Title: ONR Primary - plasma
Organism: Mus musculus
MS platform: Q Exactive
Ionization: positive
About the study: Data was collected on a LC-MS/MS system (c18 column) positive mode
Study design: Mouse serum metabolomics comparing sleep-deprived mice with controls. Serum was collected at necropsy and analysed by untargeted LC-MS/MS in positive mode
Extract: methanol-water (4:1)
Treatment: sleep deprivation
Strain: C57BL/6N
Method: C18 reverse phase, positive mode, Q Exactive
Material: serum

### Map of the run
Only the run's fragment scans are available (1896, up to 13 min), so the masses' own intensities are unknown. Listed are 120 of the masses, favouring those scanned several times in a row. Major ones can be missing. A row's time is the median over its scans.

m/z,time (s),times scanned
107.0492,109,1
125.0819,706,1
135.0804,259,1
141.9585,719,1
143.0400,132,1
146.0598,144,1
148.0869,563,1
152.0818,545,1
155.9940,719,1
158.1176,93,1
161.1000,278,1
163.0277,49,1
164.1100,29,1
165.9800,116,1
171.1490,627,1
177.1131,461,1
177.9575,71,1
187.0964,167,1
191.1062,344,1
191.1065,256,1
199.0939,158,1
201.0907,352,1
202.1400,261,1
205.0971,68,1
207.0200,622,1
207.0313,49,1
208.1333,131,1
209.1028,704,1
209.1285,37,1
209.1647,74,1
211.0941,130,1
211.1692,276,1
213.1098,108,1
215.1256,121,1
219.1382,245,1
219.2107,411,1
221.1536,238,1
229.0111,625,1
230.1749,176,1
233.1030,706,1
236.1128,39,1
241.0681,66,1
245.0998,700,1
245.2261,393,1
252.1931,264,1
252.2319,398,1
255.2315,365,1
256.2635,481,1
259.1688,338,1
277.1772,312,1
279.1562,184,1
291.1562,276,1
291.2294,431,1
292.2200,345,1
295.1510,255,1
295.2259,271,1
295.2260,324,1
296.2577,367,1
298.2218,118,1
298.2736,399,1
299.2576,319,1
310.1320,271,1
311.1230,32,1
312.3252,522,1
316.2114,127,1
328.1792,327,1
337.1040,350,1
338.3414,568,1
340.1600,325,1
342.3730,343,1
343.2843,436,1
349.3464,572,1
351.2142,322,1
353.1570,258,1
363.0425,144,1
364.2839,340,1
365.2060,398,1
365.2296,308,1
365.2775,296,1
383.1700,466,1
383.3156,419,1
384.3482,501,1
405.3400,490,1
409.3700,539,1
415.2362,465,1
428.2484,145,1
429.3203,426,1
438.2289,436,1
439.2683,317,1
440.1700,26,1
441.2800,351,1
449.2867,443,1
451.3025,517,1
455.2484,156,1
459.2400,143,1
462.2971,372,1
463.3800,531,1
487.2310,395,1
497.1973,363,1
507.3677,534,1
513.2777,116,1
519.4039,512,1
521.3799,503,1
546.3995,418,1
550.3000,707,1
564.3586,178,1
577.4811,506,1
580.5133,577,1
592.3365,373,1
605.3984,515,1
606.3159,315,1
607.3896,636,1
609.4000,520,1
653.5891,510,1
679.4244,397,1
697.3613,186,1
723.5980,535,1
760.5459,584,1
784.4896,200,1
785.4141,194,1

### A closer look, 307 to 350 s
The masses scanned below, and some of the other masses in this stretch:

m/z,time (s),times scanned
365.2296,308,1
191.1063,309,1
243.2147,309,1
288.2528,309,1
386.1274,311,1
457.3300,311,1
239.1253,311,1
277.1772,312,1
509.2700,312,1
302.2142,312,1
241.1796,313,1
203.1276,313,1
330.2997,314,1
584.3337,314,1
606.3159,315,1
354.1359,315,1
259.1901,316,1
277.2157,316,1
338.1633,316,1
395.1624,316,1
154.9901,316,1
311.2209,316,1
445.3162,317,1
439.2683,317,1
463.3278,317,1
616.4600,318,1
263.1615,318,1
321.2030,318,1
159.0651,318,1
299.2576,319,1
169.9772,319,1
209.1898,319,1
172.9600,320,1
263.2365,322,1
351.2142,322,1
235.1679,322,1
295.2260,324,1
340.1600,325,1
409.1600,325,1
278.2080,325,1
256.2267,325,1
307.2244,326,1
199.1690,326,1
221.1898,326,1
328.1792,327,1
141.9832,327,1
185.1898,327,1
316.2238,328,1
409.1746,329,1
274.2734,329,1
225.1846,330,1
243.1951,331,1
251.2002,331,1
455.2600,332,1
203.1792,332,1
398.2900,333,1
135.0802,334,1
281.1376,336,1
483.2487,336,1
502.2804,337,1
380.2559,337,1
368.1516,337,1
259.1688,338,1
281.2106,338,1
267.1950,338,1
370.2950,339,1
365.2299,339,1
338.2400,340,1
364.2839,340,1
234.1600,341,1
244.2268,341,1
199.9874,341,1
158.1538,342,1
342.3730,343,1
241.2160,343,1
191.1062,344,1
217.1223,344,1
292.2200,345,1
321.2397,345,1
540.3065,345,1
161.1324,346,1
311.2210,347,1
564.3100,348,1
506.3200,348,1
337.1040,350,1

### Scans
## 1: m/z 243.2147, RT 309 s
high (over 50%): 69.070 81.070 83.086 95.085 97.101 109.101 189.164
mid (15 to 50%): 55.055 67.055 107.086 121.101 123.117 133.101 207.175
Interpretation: Ranked ion formulas (unconfirmed): C15H31S+ 0.24. Small ions: 97.101 C7H13+, 83.086 C6H11+, 69.070 C5H9+, 55.055 C4H7+.

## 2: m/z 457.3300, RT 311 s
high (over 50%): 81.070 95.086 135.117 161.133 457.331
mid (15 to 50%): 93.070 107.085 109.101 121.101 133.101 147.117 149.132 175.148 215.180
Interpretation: Composition C29H45O4+; not identified further.
Annotated peaks: m/z 81.070 C6H9+; m/z 93.070 C7H9+; m/z 95.086 C7H11+; m/z 107.085 C8H11+; m/z 109.101 C8H13+; m/z 121.101 C9H13+; m/z 133.101 C10H13+; m/z 135.117 C10H15+; m/z 147.117 C11H15+; m/z 149.132 C11H17+; m/z 161.133 C12H17+; m/z 175.148 C13H19+; m/z 215.180 C16H23+; m/z 457.331 C29H45O4+ precursor

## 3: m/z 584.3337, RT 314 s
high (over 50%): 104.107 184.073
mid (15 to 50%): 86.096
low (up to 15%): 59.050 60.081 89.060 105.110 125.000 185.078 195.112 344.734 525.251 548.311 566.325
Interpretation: Tentatively the lipid LPC 22:6;O (C30H50NO8P, [M+H]+).
Annotated peaks: m/z 60.081 C3H10N+; m/z 86.096 C5H12N+; m/z 104.107 C5H14NO+; m/z 125.000 C2H6O4P+; m/z 184.073 C5H15NO4P+; m/z 566.325 C30H49NO7P+ (H2O lost)

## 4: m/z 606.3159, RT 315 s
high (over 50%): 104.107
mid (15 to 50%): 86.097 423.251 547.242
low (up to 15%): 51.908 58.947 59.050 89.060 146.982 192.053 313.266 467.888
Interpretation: Elutes with scan 3, and the two masses fit one molecule, C30H50NO8P, as [M+H]+ there and [M+Na]+ here. Tentatively the lipid LPC 22:6;O (C30H50NO8P, [M+Na]+).
Annotated peaks: m/z 59.050 C3H7O+; m/z 86.097 C5H12N+; m/z 104.107 C5H14NO+; m/z 146.982 C2H5NaO4P+; m/z 547.242 C27H41NaO8P+ (C3H9N lost)

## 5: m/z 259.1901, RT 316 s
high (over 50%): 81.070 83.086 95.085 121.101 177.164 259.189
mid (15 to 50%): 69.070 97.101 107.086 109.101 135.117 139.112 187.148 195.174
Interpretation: Precursor loses CH2O2 + H2O to 195.174. Small ions: 139.112 C9H15O+, 109.101 C8H13+, 97.101 C7H13+, 95.085 C7H11+, 83.086 C6H11+, 81.070 C6H9+, 69.070 C5H9+.

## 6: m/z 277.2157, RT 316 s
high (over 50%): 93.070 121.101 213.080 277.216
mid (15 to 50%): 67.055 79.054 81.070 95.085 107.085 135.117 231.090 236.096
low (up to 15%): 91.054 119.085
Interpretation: Composition C18H29O2+; not identified further.
Annotated peaks: m/z 67.055 C5H7+; m/z 79.054 C6H7+; m/z 81.070 C6H9+; m/z 91.054 C7H7+; m/z 93.070 C7H9+; m/z 95.085 C7H11+; m/z 107.085 C8H11+; m/z 119.085 C9H11+; m/z 121.101 C9H13+; m/z 135.117 C10H15+; m/z 277.216 C18H29O2+ precursor

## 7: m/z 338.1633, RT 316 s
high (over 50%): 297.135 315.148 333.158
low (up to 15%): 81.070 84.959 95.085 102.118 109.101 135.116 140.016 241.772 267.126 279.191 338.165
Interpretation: Tentative composition C14H28NO6S+. This spectrum alone may not be enough to confirm it.

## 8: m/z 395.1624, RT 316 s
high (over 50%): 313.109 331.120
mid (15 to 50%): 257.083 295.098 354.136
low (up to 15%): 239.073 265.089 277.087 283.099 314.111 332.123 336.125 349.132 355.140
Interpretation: Ranked ion formulas (unconfirmed): C21H24N4O2P+ 0.09.

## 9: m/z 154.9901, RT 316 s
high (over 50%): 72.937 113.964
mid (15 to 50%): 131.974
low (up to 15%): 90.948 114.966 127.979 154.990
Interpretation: Likely inorganic or metal-containing ion.

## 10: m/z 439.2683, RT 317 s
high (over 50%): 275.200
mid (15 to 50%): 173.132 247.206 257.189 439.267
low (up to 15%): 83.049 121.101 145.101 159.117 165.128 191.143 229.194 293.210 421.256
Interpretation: Tentative composition C24H39O7+.
Annotated peaks: m/z 83.049 C5H7O+; m/z 121.101 C9H13+; m/z 145.101 C11H13+; m/z 159.117 C12H15+; m/z 165.128 C11H17O+; m/z 173.132 C13H17+; m/z 191.143 C13H19O+; m/z 229.194 C17H25+; m/z 247.206 C17H27O+; m/z 257.189 C18H25O+; m/z 275.200 C18H27O2+; m/z 439.267 C24H39O7+ precursor

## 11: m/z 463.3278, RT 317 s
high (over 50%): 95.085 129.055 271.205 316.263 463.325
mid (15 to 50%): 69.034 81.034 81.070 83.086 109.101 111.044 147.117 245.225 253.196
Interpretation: Tentative composition C24H47O8+. This scan alone may not settle the call.
Annotated peaks: m/z 69.034 C4H5O+; m/z 81.034 C5H5O+; m/z 81.070 C6H9+; m/z 83.086 C6H11+; m/z 95.085 C7H11+; m/z 109.101 C8H13+; m/z 111.044 C6H7O2+; m/z 129.055 C6H9O3+; m/z 147.117 C11H15+; m/z 463.325 C24H47O8+ precursor
Ranked candidates for C24H46O8 [M+H]+: CCCCCCCCC1OC1CCCCCCCC(=O)OCC(O)C(O)C(O)C(O)CO (0.07); CCCCCCCCC(O)C(O)CCCCCCCC(=O)OCC(O)C1OCC(O)C1O (in silico) (0.06); other (0.87)

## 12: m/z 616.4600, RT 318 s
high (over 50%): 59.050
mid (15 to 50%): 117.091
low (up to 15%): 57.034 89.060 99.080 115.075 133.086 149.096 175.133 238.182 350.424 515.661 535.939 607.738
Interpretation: [M+NH4]+ of C30H62O11, probably PPG (10), CC(O)COC(C)COC(C)COC(C)COC(C)COC(C)COC(C)COC(C)COC(C)COC(C)CO.
Annotated peaks: m/z 57.034 C3H5O+; m/z 59.050 C3H7O+; m/z 89.060 C4H9O2+; m/z 117.091 C6H13O2+; m/z 175.133 C9H19O3+
Ranked candidates for C30H62O11 [M+NH4]+: PPG (10), CC(O)COC(C)COC(C)COC(C)COC(C)COC(C)COC(C)COC(C)COC(C)COC(C)CO (0.81); CC(O)COC(C)COC(C)COC(C)COC(C)COCC(C)OCC(C)OCC(C)OCC(C)OCC(C)O (0.06); other (0.13)

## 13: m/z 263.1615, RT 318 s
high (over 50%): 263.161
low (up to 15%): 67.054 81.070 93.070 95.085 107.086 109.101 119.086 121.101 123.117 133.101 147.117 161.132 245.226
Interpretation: Tentative composition C14H24NaO3+.
Annotated peaks: m/z 67.054 C5H7+; m/z 81.070 C6H9+; m/z 93.070 C7H9+; m/z 95.085 C7H11+; m/z 107.086 C8H11+; m/z 109.101 C8H13+; m/z 119.086 C9H11+; m/z 121.101 C9H13+; m/z 123.117 C9H15+; m/z 133.101 C10H13+; m/z 147.117 C11H15+; m/z 161.132 C12H17+; m/z 263.161 C14H24NaO3+ precursor

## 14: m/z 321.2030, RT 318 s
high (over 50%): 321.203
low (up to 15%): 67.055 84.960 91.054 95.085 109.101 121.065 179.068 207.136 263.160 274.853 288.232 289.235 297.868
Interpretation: Tentative composition C17H30NaO4+. This ion alone may not settle the call.

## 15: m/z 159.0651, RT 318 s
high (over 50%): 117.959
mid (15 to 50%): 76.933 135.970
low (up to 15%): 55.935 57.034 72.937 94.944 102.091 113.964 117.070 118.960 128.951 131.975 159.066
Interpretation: Tentative composition C7H11O4+. This scan alone may not settle the call. Some main peaks are unassigned, so the spectrum may be mixed.

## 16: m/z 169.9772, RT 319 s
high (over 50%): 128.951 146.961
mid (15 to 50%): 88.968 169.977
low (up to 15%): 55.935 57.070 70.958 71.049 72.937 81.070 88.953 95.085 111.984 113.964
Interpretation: Likely inorganic or metal-containing ion.

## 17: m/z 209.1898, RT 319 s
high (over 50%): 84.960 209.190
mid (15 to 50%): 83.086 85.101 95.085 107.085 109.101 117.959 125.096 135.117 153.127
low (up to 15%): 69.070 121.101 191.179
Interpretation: Composition C14H25O+; not identified further.
Annotated peaks: m/z 69.070 C5H9+; m/z 83.086 C6H11+; m/z 85.101 C6H13+; m/z 95.085 C7H11+; m/z 107.085 C8H11+; m/z 109.101 C8H13+; m/z 121.101 C9H13+ (C5H12O lost); m/z 125.096 C8H13O+ (C6H12 lost); m/z 135.117 C10H15+ (C4H10O lost); m/z 153.127 C10H17O+ (C4H8 lost); m/z 191.179 C14H23+ (H2O lost); m/z 209.190 C14H25O+ precursor

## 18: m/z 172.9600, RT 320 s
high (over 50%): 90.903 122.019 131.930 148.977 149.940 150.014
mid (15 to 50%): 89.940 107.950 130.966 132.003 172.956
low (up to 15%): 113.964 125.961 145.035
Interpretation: Likely inorganic or metal-containing ion.

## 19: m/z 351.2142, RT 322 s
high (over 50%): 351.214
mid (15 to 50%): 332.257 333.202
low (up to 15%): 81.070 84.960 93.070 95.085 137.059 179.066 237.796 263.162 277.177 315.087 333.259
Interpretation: Ion C18H32NaO5+, likely [M+Na]+ of C18H32O5; structure open. This scan alone may not settle the call.
Annotated peaks: m/z 81.070 C6H9+; m/z 93.070 C7H9+; m/z 95.085 C7H11+; m/z 263.162 C14H24NaO3+ (C4H8O2 lost); m/z 277.177 C15H26NaO3+ (C3H6O2 lost); m/z 333.202 C18H30NaO4+ (H2O lost); m/z 351.214 C18H32NaO5+ precursor

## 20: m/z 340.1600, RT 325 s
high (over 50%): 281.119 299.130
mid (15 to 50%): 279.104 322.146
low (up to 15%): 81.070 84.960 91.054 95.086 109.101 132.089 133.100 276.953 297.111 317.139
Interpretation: Small ions: 109.101 C8H13+, 95.086 C7H11+, 91.054 C7H7+, 81.070 C6H9+.

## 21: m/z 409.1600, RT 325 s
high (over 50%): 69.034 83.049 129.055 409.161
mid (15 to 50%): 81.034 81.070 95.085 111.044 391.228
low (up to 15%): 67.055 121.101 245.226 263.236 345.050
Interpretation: Tentative composition C22H26NaO6+. This scan alone may not settle the call.
Annotated peaks: m/z 67.055 C5H7+; m/z 69.034 C4H5O+; m/z 81.034 C5H5O+; m/z 81.070 C6H9+; m/z 83.049 C5H7O+; m/z 95.085 C7H11+; m/z 111.044 C6H7O2+; m/z 121.101 C9H13+; m/z 129.055 C6H9O3+; m/z 409.161 C22H26NaO6+ precursor

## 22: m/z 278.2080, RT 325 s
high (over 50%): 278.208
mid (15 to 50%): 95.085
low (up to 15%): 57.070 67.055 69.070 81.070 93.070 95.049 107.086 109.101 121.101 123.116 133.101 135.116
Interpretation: Composition C15H29NNaO2+; not identified further. This ion alone may not settle the call.
Annotated peaks: m/z 57.070 C4H9+; m/z 67.055 C5H7+; m/z 69.070 C5H9+; m/z 81.070 C6H9+; m/z 93.070 C7H9+; m/z 95.049 C6H7O+; m/z 95.085 C7H11+; m/z 107.086 C8H11+; m/z 109.101 C8H13+; m/z 121.101 C9H13+; m/z 123.116 C9H15+; m/z 133.101 C10H13+; m/z 135.116 C10H15+; m/z 278.208 C15H29NNaO2+ precursor

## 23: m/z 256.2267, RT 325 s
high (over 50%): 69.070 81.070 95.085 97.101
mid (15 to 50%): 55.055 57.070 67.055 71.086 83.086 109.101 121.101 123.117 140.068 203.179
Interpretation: Composition C15H30NO2+; not identified further.
Annotated peaks: m/z 55.055 C4H7+; m/z 57.070 C4H9+; m/z 67.055 C5H7+; m/z 69.070 C5H9+; m/z 71.086 C5H11+; m/z 81.070 C6H9+; m/z 83.086 C6H11+; m/z 95.085 C7H11+; m/z 97.101 C7H13+; m/z 109.101 C8H13+; m/z 121.101 C9H13+; m/z 123.117 C9H15+; m/z 203.179 C15H23+ (2 H2O + NH3 lost)

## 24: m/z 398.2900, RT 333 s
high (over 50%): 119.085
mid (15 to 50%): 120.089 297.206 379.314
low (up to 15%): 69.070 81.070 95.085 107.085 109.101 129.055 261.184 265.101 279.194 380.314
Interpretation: Tentative composition C22H40NO5+.
Annotated peaks: m/z 69.070 C5H9+; m/z 81.070 C6H9+; m/z 95.085 C7H11+; m/z 109.101 C8H13+; m/z 119.085 C9H11+; m/z 297.206 C17H29O4+

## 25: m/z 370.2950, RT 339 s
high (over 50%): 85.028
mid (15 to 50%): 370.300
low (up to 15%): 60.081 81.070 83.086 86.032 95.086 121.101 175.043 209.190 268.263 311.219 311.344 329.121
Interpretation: Ion C21H40NO4+, likely [M]+ of C21H40NO4; structure open.
Annotated peaks: m/z 60.081 C3H10N+; m/z 85.028 C4H5O2+

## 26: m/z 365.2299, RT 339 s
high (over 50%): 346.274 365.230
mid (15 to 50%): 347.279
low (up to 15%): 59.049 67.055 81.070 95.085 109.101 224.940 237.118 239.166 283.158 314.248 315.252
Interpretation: Tentative composition C19H34NaO5+. This ion alone may not settle the call.

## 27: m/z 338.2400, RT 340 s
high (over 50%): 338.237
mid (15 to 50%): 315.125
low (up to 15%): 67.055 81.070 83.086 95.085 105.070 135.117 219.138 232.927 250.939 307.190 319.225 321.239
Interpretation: Small ions: 135.117 C10H15+, 105.070 C8H9+, 95.085 C7H11+, 83.086 C6H11+, 81.070 C6H9+, 67.055 C5H7+.

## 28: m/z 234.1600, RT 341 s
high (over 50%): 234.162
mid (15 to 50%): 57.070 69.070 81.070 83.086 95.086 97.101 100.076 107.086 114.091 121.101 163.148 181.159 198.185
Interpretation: Ranked ion formulas (unconfirmed): C13H20N3O+ 0.42. Small ions: 163.148 C12H19+, 121.101 C9H13+, 114.091 C6H12NO+, 107.086 C8H11+, 100.076 C5H10NO+, 97.101 C7H13+, 95.086 C7H11+, 83.086 C6H11+, 81.070 C6H9+, 69.070 C5H9+, 57.070 C4H9+.

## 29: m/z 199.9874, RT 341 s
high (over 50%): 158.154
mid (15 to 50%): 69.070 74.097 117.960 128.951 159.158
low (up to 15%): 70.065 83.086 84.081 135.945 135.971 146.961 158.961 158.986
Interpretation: Likely inorganic or metal-containing ion.

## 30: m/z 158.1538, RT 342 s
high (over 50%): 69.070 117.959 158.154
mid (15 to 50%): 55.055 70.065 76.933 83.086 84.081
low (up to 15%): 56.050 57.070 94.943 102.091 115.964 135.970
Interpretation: Ion C9H20NO+, likely [M+H]+ of C9H19NO; structure open.
Annotated peaks: m/z 55.055 C4H7+; m/z 56.050 C3H6N+; m/z 57.070 C4H9+; m/z 69.070 C5H9+ (C4H11NO lost); m/z 70.065 C4H8N+ (C5H12O lost); m/z 83.086 C6H11+ (C3H9NO lost); m/z 84.081 C5H10N+ (C4H10O lost); m/z 102.091 C5H12NO+ (C4H8 lost); m/z 158.154 C9H20NO+ precursor

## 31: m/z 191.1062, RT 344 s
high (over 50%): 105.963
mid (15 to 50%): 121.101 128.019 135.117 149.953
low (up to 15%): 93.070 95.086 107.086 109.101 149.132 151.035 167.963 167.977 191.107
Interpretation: Composition C12H15O2+; not identified further. May be an in-source fragment. Some main peaks are unassigned, so the spectrum may be mixed.

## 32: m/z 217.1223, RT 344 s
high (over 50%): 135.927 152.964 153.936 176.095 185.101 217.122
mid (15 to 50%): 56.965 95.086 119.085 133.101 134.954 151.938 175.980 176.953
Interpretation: Tentative composition C14H17O2+. This ion alone may not settle the call. Some main peaks are unassigned, so the spectrum may be mixed.

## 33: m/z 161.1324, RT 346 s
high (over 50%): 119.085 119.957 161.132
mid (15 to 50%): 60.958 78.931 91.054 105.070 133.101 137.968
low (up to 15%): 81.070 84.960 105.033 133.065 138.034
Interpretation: Composition C12H17+; not identified further. May be an in-source fragment.
Annotated peaks: m/z 81.070 C6H9+ (C6H8 lost); m/z 91.054 C7H7+ (C5H10 lost); m/z 105.070 C8H9+ (C4H8 lost); m/z 119.085 C9H11+ (C3H6 lost); m/z 133.101 C10H13+ (C2H4 lost); m/z 161.132 C12H17+ precursor

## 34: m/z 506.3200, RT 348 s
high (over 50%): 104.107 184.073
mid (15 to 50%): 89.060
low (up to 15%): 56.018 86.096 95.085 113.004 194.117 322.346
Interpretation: Small ions: 104.107 C5H14NO+, 95.085 C7H11+, 89.060 C4H9O2+, 86.096 C5H12N+. Possible markers: 104.107 (choline), 89.060 (polyethylene glycol unit).

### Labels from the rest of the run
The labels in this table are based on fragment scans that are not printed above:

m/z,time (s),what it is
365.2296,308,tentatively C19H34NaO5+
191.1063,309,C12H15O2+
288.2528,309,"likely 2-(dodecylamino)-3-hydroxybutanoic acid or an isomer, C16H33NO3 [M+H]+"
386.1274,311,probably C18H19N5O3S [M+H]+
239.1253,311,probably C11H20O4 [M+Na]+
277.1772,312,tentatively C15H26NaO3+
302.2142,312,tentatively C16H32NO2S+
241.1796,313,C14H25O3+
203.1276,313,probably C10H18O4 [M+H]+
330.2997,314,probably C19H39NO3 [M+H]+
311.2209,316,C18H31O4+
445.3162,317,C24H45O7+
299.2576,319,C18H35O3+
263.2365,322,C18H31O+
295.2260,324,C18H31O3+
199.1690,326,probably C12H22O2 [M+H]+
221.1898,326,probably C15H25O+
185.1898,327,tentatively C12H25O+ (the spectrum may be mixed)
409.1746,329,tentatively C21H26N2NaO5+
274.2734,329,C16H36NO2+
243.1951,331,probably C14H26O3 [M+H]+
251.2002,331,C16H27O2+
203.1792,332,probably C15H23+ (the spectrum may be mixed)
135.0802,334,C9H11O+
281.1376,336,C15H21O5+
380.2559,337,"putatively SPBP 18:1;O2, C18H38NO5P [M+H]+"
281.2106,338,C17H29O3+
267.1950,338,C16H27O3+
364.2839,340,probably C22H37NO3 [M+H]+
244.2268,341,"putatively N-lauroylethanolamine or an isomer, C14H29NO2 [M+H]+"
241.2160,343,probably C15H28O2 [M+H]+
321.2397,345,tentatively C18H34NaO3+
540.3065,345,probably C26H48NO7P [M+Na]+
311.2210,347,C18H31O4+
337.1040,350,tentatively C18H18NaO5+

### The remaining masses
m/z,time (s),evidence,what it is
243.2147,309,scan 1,unassigned
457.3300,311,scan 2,C29H45O4+
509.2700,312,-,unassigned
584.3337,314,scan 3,"tentatively LPC 22:6;O, C30H50NO8P [M+H]+"
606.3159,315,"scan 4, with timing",probably [M+Na]+ of the molecule that gives 584.3337 (tentatively LPC 22:6;O)
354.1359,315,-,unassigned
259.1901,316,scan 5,unassigned
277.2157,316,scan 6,C18H29O2+
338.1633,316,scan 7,tentatively C14H28NO6S+
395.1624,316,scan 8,unassigned
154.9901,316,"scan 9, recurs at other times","probably an inorganic or metal-containing ion (perhaps background, or a peak's tail)"
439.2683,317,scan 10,tentatively C24H39O7+
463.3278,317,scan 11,tentatively C24H47O8+
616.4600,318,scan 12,"likely PPG (10), C30H62O11 [M+NH4]+, usually a lab contaminant"
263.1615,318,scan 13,tentatively C14H24NaO3+
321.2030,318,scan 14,tentatively C17H30NaO4+
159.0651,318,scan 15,tentatively C7H11O4+ (the spectrum may be mixed)
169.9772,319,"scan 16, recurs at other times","probably an inorganic or metal-containing ion (perhaps background, or a peak's tail)"
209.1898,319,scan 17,C14H25O+
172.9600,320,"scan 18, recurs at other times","probably an inorganic or metal-containing ion (perhaps background, or a peak's tail)"
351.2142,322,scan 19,probably C18H32O5 [M+Na]+
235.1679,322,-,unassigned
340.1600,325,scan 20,unassigned
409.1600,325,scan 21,tentatively C22H26NaO6+
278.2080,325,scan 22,probably C15H29NNaO2+
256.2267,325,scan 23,C15H30NO2+
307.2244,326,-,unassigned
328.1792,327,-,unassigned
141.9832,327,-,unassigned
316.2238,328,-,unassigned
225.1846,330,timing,probably [M+H-H2O]+ of the molecule that gives 243.1951 (C14H26O3)
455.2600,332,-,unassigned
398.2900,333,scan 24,tentatively C22H40NO5+
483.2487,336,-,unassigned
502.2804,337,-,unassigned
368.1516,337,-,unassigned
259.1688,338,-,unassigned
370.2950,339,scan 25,probably C21H40NO4 [M]+
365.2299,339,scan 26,tentatively C19H34NaO5+
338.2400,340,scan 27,unassigned
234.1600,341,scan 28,unassigned
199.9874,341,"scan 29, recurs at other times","probably an inorganic or metal-containing ion (perhaps background, or a peak's tail)"
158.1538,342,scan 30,probably C9H19NO [M+H]+
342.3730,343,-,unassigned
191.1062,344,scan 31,probably C12H15O2+ (the spectrum may be mixed)
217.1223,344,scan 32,tentatively C14H17O2+ (the spectrum may be mixed)
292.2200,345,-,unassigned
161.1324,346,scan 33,probably C12H17+
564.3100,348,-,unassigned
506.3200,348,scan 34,unassigned

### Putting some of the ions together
- At 314 s, 2 masses probably come from one molecule, tentatively LPC 22:6;O (C30H50NO8P): 584.3337 [M+H]+ and 606.3159 [M+Na]+.
- At 331 s, 2 masses probably come from one molecule, C14H26O3: 243.1951 [M+H]+ and 225.1846 [M+H-H2O]+.